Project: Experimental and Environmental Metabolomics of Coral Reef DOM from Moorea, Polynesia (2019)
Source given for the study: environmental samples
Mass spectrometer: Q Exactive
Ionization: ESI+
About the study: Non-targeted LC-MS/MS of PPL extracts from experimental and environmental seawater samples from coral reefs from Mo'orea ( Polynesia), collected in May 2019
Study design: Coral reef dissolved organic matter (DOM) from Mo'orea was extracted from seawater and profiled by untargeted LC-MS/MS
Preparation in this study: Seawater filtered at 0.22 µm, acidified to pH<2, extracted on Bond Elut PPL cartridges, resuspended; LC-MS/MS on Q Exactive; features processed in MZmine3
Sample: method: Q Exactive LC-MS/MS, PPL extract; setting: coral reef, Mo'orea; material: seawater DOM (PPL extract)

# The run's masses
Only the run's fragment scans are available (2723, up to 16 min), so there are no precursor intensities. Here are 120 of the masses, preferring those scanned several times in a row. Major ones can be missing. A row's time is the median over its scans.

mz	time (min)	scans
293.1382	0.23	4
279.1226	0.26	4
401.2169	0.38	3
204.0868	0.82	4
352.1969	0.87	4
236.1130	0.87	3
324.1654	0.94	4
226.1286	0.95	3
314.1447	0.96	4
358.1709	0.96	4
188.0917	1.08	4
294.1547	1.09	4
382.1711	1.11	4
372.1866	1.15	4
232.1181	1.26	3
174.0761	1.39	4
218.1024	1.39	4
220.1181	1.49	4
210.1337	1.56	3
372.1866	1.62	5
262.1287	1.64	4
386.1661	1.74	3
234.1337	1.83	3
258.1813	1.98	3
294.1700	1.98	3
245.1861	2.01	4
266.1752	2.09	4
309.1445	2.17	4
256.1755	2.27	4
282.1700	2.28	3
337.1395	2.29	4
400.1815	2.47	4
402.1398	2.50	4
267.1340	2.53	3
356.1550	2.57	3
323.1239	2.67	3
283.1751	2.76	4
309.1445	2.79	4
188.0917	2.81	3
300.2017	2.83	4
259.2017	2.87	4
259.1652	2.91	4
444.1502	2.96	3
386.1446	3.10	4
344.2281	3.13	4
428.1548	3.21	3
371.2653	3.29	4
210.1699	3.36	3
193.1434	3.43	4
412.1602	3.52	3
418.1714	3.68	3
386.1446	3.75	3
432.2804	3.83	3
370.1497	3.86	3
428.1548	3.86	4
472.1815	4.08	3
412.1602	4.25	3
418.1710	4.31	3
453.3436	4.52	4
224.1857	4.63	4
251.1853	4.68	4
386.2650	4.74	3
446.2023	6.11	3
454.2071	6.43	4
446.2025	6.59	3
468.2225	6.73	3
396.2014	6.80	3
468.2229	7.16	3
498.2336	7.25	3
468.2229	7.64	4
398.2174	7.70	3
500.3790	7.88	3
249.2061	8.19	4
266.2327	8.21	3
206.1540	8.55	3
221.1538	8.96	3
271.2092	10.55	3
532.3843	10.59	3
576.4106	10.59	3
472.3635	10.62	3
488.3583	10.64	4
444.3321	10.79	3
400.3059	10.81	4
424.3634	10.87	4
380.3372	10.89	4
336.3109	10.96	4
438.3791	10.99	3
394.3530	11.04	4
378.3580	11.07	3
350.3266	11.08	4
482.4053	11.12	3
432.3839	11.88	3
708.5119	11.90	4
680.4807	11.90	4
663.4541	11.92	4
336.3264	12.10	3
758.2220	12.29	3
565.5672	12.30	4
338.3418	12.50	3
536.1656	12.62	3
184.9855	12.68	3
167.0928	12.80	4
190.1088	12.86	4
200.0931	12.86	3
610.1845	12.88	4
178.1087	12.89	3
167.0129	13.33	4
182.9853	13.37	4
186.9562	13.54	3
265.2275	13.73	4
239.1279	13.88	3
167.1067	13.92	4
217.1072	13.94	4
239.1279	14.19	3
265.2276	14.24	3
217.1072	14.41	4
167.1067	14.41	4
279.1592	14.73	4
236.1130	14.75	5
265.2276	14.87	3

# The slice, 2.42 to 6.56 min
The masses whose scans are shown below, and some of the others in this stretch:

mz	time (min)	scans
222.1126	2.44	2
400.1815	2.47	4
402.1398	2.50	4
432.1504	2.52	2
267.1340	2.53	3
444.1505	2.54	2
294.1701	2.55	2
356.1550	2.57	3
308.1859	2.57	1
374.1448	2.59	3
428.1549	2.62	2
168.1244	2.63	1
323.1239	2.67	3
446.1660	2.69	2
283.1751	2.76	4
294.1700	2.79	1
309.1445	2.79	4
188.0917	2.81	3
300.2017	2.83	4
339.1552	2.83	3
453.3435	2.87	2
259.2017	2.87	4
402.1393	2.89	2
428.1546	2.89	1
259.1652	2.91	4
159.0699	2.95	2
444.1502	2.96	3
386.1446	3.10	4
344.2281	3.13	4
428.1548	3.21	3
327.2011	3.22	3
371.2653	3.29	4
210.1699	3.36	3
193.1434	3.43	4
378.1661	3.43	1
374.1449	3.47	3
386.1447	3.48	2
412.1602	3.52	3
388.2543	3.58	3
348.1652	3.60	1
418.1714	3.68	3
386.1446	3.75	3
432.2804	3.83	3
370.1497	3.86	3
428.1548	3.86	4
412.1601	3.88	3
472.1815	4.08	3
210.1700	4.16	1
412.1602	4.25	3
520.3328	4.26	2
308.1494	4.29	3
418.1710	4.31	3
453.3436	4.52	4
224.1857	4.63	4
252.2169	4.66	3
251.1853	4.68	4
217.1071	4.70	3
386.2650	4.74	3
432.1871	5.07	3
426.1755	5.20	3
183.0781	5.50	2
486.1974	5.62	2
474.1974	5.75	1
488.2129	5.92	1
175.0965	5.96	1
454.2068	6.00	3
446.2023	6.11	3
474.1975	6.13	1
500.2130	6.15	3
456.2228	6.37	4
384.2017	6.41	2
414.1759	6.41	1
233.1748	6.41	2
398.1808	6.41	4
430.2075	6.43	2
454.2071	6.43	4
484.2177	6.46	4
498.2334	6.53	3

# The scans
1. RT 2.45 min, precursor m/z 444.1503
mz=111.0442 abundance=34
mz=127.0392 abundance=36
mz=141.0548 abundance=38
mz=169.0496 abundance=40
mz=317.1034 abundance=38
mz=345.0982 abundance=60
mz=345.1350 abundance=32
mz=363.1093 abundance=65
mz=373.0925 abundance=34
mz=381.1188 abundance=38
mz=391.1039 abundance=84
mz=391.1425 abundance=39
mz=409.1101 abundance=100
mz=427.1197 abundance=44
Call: Likely formula C19H22O11 ([M+NH4]+, ion C19H26NO11+).

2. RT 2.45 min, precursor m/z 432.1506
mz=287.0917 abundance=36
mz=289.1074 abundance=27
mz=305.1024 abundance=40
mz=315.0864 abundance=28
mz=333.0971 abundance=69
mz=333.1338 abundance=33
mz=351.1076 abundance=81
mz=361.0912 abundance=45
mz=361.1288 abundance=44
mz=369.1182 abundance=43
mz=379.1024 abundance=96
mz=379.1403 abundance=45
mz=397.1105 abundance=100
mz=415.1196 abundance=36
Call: Likely formula C18H22O11 ([M+NH4]+, ion C18H26NO11+).
Fragment ions: m/z 379.1024 C18H19O9+ (loss of 2 H2O + NH3); m/z 369.1182 C17H21O9+ (loss of CH5NO2); m/z 361.0912 C18H17O8+; m/z 351.1076 C17H19O8+; m/z 333.0971 C17H17O7+; m/z 315.0864 C17H15O6+; m/z 305.1024 C16H17O6+; m/z 289.1074 C16H17O5+; m/z 287.0917 C16H15O5+

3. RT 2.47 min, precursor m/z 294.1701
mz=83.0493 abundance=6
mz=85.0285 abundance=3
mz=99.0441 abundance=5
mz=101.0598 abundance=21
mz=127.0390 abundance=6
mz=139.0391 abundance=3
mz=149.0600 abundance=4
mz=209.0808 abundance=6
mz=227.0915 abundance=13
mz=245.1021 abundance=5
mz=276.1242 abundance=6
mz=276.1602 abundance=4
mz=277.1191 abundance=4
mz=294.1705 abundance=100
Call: Ion formula C16H24NO4+; adduct and structure open.
Fragment ions: m/z 294.1705 precursor; m/z 276.1602 C16H22NO3+ (loss of H2O); m/z 209.0808 C11H13O4+ (loss of C5H11N); m/z 149.0600 C9H9O2+ (loss of C7H15NO2); m/z 139.0391 C7H7O3+ (loss of C9H17NO); m/z 127.0390 C6H7O3+ (loss of C10H17NO); m/z 101.0598 C5H9O2+ (loss of C11H15NO2); m/z 99.0441 C5H7O2+ (loss of C11H17NO2); m/z 85.0285 C4H5O2+; m/z 83.0493 C5H7O+

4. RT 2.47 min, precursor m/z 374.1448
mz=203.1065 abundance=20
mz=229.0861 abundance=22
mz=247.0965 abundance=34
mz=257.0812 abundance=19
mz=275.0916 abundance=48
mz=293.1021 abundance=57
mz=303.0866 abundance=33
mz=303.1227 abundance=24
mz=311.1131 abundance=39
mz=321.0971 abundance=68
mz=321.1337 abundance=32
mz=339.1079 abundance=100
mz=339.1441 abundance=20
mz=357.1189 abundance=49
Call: Ion formula C16H24NO9+; adduct and structure open.
Fragment ions: m/z 357.1189 C16H21O9+ (loss of NH3); m/z 339.1079 C16H19O8+ (loss of H2O + NH3); m/z 321.0971 C16H17O7+ (loss of 2 H2O + NH3); m/z 311.1131 C15H19O7+ (loss of CH5NO2); m/z 303.0866 C16H15O6+; m/z 293.1021 C15H17O6+; m/z 275.0916 C15H15O5+; m/z 257.0812 C15H13O4+; m/z 247.0965 C14H15O4+; m/z 229.0861 C14H13O3+; m/z 203.1065 C13H15O2+ (loss of C3H9NO7)

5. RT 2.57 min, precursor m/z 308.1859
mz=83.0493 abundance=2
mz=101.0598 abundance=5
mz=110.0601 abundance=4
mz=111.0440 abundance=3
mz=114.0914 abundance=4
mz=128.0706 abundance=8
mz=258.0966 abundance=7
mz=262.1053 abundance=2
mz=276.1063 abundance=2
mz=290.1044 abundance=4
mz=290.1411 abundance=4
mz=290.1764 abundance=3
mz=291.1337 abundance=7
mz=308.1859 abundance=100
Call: Ion formula probably C17H26NO4+. Another ion of the same compound would help confirm this.
Fragment ions: m/z 308.1859 precursor; m/z 128.0706 C6H10NO2+ (loss of C11H16O2); m/z 114.0914 C6H12NO+ (loss of C11H14O3); m/z 111.0440 C6H7O2+ (loss of C11H19NO2); m/z 110.0601 C6H8NO+ (loss of C11H18O3); m/z 101.0598 C5H9O2+; m/z 83.0493 C5H7O+

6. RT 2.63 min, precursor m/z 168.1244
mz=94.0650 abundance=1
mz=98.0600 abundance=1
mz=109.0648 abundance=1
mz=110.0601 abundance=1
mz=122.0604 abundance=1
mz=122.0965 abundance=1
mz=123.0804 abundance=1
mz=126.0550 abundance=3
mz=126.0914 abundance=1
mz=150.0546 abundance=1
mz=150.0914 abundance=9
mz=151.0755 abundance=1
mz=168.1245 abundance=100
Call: Small ions: 126.0914 C7H12NO+, 123.0804 C8H11O+, 122.0965 C8H12N+, 110.0601 C6H8NO+, 109.0648 C7H9O+, 98.0600 C5H8NO+, 94.0650 C6H8N+.

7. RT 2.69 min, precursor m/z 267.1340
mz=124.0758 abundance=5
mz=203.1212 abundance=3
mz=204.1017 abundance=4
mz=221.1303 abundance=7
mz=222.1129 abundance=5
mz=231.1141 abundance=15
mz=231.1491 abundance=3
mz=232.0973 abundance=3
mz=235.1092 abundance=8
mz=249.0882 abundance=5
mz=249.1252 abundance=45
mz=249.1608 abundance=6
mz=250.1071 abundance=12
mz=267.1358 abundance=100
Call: Neutral losses: NH3 to 250.1071, 2 H2O to 231.1141, CH3NO to 222.1129. Small ions: 124.0758 C7H10NO+.

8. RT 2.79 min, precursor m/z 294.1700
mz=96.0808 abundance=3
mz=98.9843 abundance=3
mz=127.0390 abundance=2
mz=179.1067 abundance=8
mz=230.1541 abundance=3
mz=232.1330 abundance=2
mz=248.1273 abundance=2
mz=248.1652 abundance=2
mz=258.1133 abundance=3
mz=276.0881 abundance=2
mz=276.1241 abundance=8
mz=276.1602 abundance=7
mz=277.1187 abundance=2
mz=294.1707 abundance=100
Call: Ion formula C16H24NO4+; adduct and structure open.
Fragment ions: m/z 294.1707 precursor; m/z 276.1602 C16H22NO3+ (loss of H2O); m/z 248.1652 C15H22NO2+ (loss of CH2O2); m/z 232.1330 C14H18NO2+ (loss of C2H6O2); m/z 230.1541 C15H20NO+ (loss of CH2O2 + H2O); m/z 179.1067 C11H15O2+ (loss of C5H9NO2); m/z 127.0390 C6H7O3+ (loss of C10H17NO); m/z 96.0808 C6H10N+ (loss of C10H14O4)

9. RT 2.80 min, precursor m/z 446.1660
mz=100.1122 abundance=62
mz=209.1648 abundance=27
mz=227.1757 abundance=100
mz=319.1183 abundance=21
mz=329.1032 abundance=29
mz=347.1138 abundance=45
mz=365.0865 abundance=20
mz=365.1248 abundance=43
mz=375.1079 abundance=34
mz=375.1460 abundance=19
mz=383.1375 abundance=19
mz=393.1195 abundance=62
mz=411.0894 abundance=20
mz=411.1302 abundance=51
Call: Ion formula C19H28NO11+; adduct and structure open.
Fragment ions: m/z 393.1195 C19H21O9+ (loss of 2 H2O + NH3); m/z 375.1079 C19H19O8+; m/z 365.0865 C17H17O9+; m/z 347.1138 C18H19O7+; m/z 329.1032 C18H17O6+; m/z 319.1183 C17H19O6+

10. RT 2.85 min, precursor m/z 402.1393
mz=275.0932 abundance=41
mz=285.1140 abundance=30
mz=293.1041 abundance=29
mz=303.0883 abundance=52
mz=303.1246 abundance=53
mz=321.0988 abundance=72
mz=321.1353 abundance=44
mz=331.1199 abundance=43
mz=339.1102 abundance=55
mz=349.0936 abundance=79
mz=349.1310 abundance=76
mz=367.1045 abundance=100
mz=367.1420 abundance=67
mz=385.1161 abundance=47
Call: Ion formula C17H24NO10+; adduct and structure open. This scan alone may not settle the call.

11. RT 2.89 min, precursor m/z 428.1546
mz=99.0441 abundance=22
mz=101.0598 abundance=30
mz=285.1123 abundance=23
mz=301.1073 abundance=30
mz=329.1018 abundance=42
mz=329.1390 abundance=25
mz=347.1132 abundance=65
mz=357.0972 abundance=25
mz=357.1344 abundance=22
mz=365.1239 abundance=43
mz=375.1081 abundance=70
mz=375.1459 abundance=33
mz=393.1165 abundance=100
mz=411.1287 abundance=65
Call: Likely formula C19H22O10 ([M+NH4]+, ion C19H26NO10+).
Fragment ions: m/z 411.1287 C19H23O10+ (loss of NH3); m/z 375.1081 C19H19O8+ (loss of 2 H2O + NH3); m/z 365.1239 C18H21O8+ (loss of CH5NO2); m/z 357.0972 C19H17O7+; m/z 347.1132 C18H19O7+; m/z 329.1018 C18H17O6+; m/z 301.1073 C17H17O5+; m/z 285.1123 C17H17O4+; m/z 101.0598 C5H9O2+; m/z 99.0441 C5H7O2+

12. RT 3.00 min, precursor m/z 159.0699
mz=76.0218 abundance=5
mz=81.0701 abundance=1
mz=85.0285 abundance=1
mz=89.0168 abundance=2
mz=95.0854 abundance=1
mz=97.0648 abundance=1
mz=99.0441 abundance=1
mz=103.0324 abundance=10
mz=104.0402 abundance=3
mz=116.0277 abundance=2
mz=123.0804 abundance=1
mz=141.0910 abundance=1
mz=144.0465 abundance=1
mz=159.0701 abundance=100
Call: Likely formula C5H10N4S ([M+H]+, ion C5H11N4S+).
Structure candidates for C5H10N4S [M+H]+, most likely first: 0.24 3-N,5-N,5-N-trimethyl-1,2,4-thiadiazole-3,5-diamine, CNc1nsc(N(C)C)n1; 0.05 CNc1nnc(N(C)C)s1 (in silico); 0.05 5-imino-N,N,4-trimethyl-1,3,4-thiadiazol-2-amine, CN(C)c1nn(C)c(=N)s1; 0.66 none of these
Fragment ions: m/z 159.0701 precursor; m/z 116.0277 C3H6N3S+ (loss of C2H5N); m/z 103.0324 C3H7N2S+ (loss of C2H4N2); m/z 89.0168 C2H5N2S+ (loss of C3H6N2); m/z 76.0218 C2H6NS+ (loss of C3H5N3)

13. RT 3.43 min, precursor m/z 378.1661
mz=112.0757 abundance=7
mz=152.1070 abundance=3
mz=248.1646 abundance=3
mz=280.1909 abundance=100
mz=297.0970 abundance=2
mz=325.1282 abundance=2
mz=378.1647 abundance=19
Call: Ion formula probably C18H24N3O6+. Another ion of the same compound would help confirm this. Much of the strong signal is not assigned to this ion.

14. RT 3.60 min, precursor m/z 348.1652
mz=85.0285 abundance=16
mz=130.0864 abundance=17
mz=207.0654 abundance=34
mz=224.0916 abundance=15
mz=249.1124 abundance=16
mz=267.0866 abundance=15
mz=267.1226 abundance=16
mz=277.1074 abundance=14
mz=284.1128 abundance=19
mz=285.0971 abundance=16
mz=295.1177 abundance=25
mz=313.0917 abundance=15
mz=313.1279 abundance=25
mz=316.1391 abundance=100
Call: Ion formula probably C15H26NO8+.
Fragment ions: m/z 316.1391 C14H22NO7+ (loss of CH4O); m/z 313.1279 C15H21O7+ (loss of H2O + NH3); m/z 295.1177 C15H19O6+ (loss of 2 H2O + NH3); m/z 285.0971 C13H17O7+; m/z 284.1128 C13H18NO6+; m/z 277.1074 C15H17O5+; m/z 267.1226 C14H19O5+; m/z 267.0866 C13H15O6+; m/z 249.1124 C14H17O4+; m/z 85.0285 C4H5O2+

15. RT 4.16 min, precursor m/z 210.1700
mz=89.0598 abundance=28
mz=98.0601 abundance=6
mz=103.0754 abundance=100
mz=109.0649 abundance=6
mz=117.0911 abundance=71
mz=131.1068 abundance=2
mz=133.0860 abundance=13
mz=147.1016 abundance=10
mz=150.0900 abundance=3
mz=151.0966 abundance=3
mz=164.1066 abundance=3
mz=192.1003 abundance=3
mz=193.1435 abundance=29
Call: [M+NH4]+ of C9H20O4; best candidate, uncertain: 1-[2-(2-ethoxyethoxy)ethoxy]-2-methoxyethane, CCOCCOCCOCCOC.
Structure candidates for C9H20O4 [M+NH4]+, most likely first: 0.57 1-[2-(2-ethoxyethoxy)ethoxy]-2-methoxyethane, CCOCCOCCOCCOC; 0.43 none of these
Fragment ions: m/z 193.1435 C9H21O4+ (loss of NH3); m/z 147.1016 C7H15O3+; m/z 133.0860 C6H13O3+; m/z 117.0911 C6H13O2+; m/z 109.0649 C7H9O+; m/z 103.0754 C5H11O2+; m/z 89.0598 C4H9O2+

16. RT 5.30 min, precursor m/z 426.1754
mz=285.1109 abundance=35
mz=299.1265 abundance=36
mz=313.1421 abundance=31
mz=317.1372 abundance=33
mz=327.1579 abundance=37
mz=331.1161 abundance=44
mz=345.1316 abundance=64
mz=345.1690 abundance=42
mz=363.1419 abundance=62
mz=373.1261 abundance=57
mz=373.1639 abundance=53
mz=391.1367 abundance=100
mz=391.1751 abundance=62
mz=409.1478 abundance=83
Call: Ion formula probably C20H28NO9+. This scan alone may not settle the call.

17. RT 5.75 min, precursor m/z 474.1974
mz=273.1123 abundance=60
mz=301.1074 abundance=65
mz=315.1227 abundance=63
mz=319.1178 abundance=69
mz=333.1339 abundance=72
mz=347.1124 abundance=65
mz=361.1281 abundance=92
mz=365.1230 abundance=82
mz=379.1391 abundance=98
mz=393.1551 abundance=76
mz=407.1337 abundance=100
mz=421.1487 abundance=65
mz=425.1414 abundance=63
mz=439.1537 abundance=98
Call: Likely formula C21H28O11 ([M+NH4]+, ion C21H32NO11+).
Fragment ions: m/z 421.1487 C21H25O9+ (loss of 2 H2O + NH3); m/z 407.1337 C20H23O9+; m/z 393.1551 C20H25O8+; m/z 379.1391 C19H23O8+; m/z 365.1230 C18H21O8+; m/z 361.1281 C19H21O7+; m/z 347.1124 C18H19O7+; m/z 333.1339 C18H21O6+; m/z 315.1227 C18H19O5+

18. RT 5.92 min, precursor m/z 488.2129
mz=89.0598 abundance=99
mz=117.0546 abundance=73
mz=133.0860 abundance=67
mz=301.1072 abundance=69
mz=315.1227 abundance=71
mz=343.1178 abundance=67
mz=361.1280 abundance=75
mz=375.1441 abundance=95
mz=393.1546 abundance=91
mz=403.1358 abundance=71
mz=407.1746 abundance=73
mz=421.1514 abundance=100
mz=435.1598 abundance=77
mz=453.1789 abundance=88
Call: Likely formula C22H30O11 ([M+NH4]+, ion C22H34NO11+).
Fragment ions: m/z 393.1546 C20H25O8+; m/z 375.1441 C20H23O7+; m/z 361.1280 C19H21O7+; m/z 343.1178 C19H19O6+; m/z 133.0860 C6H13O3+; m/z 117.0546 C5H9O3+; m/z 89.0598 C4H9O2+

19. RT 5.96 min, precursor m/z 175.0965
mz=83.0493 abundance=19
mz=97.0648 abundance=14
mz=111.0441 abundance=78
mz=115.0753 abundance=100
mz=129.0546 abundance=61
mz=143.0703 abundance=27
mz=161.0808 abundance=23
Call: Likely Dimethyl adipate, COC(=O)CCCCC(=O)OC (C8H14O4, [M+H]+). Class: Fatty Acyls.
Structure candidates for C8H14O4 [M+H]+, most likely first: 0.75 Dimethyl adipate, COC(=O)CCCCC(=O)OC; 0.25 none of these
Fragment ions: m/z 161.0808 C7H13O4+ (loss of CH2); m/z 143.0703 C7H11O3+ (loss of CH4O); m/z 129.0546 C6H9O3+ (loss of C2H6O); m/z 115.0753 C6H11O2+ (*CCCCC(=O)OC); m/z 111.0441 C6H7O2+; m/z 97.0648 C6H9O+ (loss of C2H6O3); m/z 83.0493 C5H7O+ (loss of C3H8O3)

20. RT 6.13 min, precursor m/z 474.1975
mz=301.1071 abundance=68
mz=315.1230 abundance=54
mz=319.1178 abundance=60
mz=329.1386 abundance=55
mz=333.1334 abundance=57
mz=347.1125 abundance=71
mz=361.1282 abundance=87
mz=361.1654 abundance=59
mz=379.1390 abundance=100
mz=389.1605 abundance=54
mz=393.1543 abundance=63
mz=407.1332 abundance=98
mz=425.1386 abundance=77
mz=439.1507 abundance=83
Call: Ion formula probably C21H32NO11+.
Fragment ions: m/z 407.1332 C20H23O9+; m/z 393.1543 C20H25O8+; m/z 379.1390 C19H23O8+; m/z 361.1654 C20H25O6+; m/z 361.1282 C19H21O7+; m/z 347.1125 C18H19O7+; m/z 333.1334 C18H21O6+; m/z 329.1386 C19H21O5+; m/z 315.1230 C18H19O5+

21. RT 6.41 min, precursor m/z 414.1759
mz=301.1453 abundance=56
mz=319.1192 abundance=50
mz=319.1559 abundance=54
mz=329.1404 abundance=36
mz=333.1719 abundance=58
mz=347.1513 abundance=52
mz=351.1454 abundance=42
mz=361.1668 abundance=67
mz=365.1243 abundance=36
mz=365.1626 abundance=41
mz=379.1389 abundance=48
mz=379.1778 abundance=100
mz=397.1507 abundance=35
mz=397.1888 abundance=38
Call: Neutral losses: NH3 to 397.1507, H2O + NH3 to 379.1389.

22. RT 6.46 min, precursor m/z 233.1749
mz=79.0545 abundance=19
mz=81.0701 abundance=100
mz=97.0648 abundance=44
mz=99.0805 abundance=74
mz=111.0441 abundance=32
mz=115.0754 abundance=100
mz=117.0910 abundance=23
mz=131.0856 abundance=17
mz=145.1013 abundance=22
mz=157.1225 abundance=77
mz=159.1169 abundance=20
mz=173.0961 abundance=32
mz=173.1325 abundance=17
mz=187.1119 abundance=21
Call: Ion formula C12H25O4+; adduct and structure open.
Fragment ions: m/z 157.1225 C9H17O2+ (loss of C3H8O2); m/z 145.1013 C11H13+; m/z 131.0856 C10H11+; m/z 117.0910 C6H13O2+ (loss of C6H12O2); m/z 115.0754 C6H11O2+ (loss of C6H14O2); m/z 111.0441 C6H7O2+; m/z 99.0805 C6H11O+ (loss of C6H14O3); m/z 97.0648 C6H9O+; m/z 81.0701 C6H9+; m/z 79.0545 C6H7+

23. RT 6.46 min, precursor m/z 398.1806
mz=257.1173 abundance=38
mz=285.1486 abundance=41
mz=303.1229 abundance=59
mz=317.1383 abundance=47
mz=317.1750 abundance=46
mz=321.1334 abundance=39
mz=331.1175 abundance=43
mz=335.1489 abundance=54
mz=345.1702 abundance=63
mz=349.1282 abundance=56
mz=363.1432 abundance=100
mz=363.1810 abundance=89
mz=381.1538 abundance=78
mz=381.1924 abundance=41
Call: Ion formula C19H28NO8+; adduct and structure open.
Fragment ions: m/z 381.1538 C19H25O8+ (loss of NH3); m/z 363.1432 C19H23O7+ (loss of H2O + NH3); m/z 349.1282 C18H21O7+; m/z 335.1489 C18H23O6+ (loss of CH5NO2); m/z 331.1175 C18H19O6+; m/z 321.1334 C17H21O6+ (loss of C2H7NO2); m/z 317.1383 C18H21O5+; m/z 303.1229 C17H19O5+; m/z 285.1486 C18H21O3+; m/z 257.1173 C16H17O3+

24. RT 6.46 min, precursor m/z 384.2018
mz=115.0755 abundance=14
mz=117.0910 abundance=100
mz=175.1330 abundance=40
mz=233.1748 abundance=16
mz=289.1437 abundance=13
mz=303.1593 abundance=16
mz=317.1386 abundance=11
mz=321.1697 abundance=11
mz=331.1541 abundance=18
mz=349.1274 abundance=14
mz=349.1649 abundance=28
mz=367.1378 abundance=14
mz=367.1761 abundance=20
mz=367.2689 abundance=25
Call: Likely formula C19H26O7 ([M+NH4]+, ion C19H30NO7+).
Fragment ions: m/z 367.1761 C19H27O7+ (loss of NH3); m/z 349.1649 C19H25O6+ (loss of H2O + NH3); m/z 331.1541 C19H23O5+ (loss of 2 H2O + NH3); m/z 321.1697 C18H25O5+ (loss of CH5NO2); m/z 317.1386 C18H21O5+; m/z 303.1593 C18H23O4+; m/z 289.1437 C17H21O4+; m/z 233.1748 C12H25O4+ (loss of C7H5NO3); m/z 175.1330 C9H19O3+; m/z 117.0910 C6H13O2+; m/z 115.0755 C6H11O2+

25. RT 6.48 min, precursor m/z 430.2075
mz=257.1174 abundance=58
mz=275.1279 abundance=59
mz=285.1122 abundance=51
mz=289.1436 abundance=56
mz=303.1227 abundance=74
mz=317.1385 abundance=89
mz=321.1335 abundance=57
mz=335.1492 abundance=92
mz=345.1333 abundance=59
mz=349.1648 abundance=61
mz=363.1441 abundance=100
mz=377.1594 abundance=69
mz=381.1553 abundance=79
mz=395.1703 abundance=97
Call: Likely formula C20H28O9 ([M+NH4]+, ion C20H32NO9+).
Fragment ions: m/z 395.1703 C20H27O8+ (loss of H2O + NH3); m/z 381.1553 C19H25O8+; m/z 377.1594 C20H25O7+ (loss of 2 H2O + NH3); m/z 363.1441 C19H23O7+; m/z 349.1648 C19H25O6+; m/z 345.1333 C19H21O6+; m/z 335.1492 C18H23O6+; m/z 321.1335 C17H21O6+; m/z 317.1385 C18H21O5+; m/z 303.1227 C17H19O5+; m/z 289.1436 C17H21O4+; m/z 285.1122 C17H17O4+

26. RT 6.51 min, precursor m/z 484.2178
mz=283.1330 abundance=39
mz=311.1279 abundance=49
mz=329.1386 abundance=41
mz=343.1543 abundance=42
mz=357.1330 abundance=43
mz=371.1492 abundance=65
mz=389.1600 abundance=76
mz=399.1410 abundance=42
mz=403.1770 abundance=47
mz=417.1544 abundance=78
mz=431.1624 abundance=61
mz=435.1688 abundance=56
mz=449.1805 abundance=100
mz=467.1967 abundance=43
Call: Likely formula C23H30O10 ([M+NH4]+, ion C23H34NO10+).
Fragment ions: m/z 449.1805 C23H29O9+ (loss of H2O + NH3); m/z 417.1544 C22H25O8+; m/z 389.1600 C21H25O7+; m/z 371.1492 C21H23O6+; m/z 357.1330 C20H21O6+; m/z 343.1543 C20H23O5+

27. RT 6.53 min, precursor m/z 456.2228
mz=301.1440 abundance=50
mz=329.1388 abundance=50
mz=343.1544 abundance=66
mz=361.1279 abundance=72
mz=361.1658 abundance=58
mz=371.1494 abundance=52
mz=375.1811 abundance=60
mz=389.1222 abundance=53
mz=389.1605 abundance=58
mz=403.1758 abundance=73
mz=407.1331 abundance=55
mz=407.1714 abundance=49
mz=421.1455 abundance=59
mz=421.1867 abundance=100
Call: Likely formula C22H30O9 ([M+NH4]+, ion C22H34NO9+).
Fragment ions: m/z 421.1867 C22H29O8+ (loss of H2O + NH3); m/z 407.1714 C21H27O8+; m/z 403.1758 C22H27O7+ (loss of 2 H2O + NH3); m/z 389.1605 C21H25O7+; m/z 375.1811 C21H27O6+; m/z 371.1494 C21H23O6+; m/z 361.1658 C20H25O6+; m/z 361.1279 C19H21O7+; m/z 343.1544 C20H23O5+; m/z 329.1388 C19H21O5+

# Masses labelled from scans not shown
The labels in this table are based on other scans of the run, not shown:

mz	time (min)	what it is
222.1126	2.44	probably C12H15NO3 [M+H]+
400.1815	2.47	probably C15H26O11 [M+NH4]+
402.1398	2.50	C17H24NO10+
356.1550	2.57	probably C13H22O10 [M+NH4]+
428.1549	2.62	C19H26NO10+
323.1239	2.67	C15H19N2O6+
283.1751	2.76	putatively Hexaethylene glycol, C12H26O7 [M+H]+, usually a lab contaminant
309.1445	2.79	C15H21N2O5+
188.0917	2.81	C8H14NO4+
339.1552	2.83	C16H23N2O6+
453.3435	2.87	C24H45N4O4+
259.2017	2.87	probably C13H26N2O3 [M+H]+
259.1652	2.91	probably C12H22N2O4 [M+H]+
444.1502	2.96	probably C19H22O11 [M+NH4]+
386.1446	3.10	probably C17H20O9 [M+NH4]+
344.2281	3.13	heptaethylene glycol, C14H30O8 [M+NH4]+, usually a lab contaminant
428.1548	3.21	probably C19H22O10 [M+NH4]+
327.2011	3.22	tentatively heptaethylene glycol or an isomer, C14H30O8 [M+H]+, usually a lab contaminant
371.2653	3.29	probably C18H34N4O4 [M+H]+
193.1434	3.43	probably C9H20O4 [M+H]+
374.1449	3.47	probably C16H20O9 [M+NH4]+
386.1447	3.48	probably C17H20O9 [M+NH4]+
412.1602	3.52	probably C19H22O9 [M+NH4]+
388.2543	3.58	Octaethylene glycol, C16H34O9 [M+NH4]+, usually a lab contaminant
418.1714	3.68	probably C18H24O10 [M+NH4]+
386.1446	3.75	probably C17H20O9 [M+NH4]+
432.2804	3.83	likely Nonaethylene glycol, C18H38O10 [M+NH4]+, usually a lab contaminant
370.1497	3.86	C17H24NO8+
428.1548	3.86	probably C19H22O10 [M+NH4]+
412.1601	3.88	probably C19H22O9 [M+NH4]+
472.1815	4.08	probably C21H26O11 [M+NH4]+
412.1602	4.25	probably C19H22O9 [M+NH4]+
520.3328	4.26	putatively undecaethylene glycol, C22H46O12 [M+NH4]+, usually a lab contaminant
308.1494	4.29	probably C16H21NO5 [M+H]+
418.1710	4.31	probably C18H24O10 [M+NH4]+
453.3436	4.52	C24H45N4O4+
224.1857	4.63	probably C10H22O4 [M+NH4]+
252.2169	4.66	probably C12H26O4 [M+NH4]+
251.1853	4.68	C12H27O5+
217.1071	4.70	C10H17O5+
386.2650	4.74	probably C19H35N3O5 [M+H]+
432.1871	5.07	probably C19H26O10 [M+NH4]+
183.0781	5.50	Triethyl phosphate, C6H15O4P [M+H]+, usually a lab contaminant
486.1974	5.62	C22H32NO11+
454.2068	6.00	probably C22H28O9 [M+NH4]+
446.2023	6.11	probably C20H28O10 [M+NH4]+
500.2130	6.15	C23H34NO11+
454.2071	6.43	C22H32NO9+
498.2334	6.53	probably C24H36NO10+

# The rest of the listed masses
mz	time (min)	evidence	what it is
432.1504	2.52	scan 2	probably C18H22O11 [M+NH4]+
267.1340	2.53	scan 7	not assigned
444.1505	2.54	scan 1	probably C19H22O11 [M+NH4]+
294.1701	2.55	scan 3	C16H24NO4+
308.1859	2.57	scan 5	tentatively C17H26NO4+
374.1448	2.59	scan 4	C16H24NO9+
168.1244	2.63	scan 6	not assigned
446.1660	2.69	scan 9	C19H28NO11+
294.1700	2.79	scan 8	C16H24NO4+
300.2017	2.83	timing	probably [M+NH4]+ of the molecule that gives 283.1751 (putatively Hexaethylene glycol), usually a lab contaminant
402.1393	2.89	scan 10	probably C17H24NO10+
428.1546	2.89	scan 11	probably C19H22O10 [M+NH4]+
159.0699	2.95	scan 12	probably C5H10N4S [M+H]+
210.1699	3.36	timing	probably [M+NH4]+ of the molecule that gives 193.1434 (C9H20O4)
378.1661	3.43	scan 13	tentatively C18H24N3O6+ (the spectrum may be mixed)
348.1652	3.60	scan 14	tentatively C15H26NO8+
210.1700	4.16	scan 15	tentatively 1-[2-(2-ethoxyethoxy)ethoxy]-2-methoxyethane, C9H20O4 [M+NH4]+, usually a lab contaminant
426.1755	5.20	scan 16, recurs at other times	tentatively C20H28NO9+ (perhaps background, or a peak's tail)
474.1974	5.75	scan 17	probably C21H28O11 [M+NH4]+
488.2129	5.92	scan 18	probably C22H30O11 [M+NH4]+
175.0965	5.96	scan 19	likely Dimethyl adipate, C8H14O4 [M+H]+, usually a lab contaminant
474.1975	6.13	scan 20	tentatively C21H32NO11+
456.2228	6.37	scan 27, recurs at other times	probably C22H30O9 [M+NH4]+ (perhaps background, or a peak's tail)
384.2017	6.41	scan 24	probably C19H26O7 [M+NH4]+
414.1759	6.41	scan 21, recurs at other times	not assigned (perhaps background, or a peak's tail)
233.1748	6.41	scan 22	C12H25O4+
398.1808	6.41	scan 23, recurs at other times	C19H28NO8+ (perhaps background, or a peak's tail)
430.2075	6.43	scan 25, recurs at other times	probably C20H28O9 [M+NH4]+ (perhaps background, or a peak's tail)
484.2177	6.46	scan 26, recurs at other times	probably C23H30O10 [M+NH4]+ (perhaps background, or a peak's tail)

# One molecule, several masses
- At 2.76 min, 2 masses probably come from one molecule, putatively Hexaethylene glycol (C12H26O7), usually a lab contaminant: 283.1751 [M+H]+ and 300.2017 [M+NH4]+.
- At 3.43 min, 2 masses probably come from one molecule, C9H20O4: 193.1434 [M+H]+ and 210.1699 [M+NH4]+.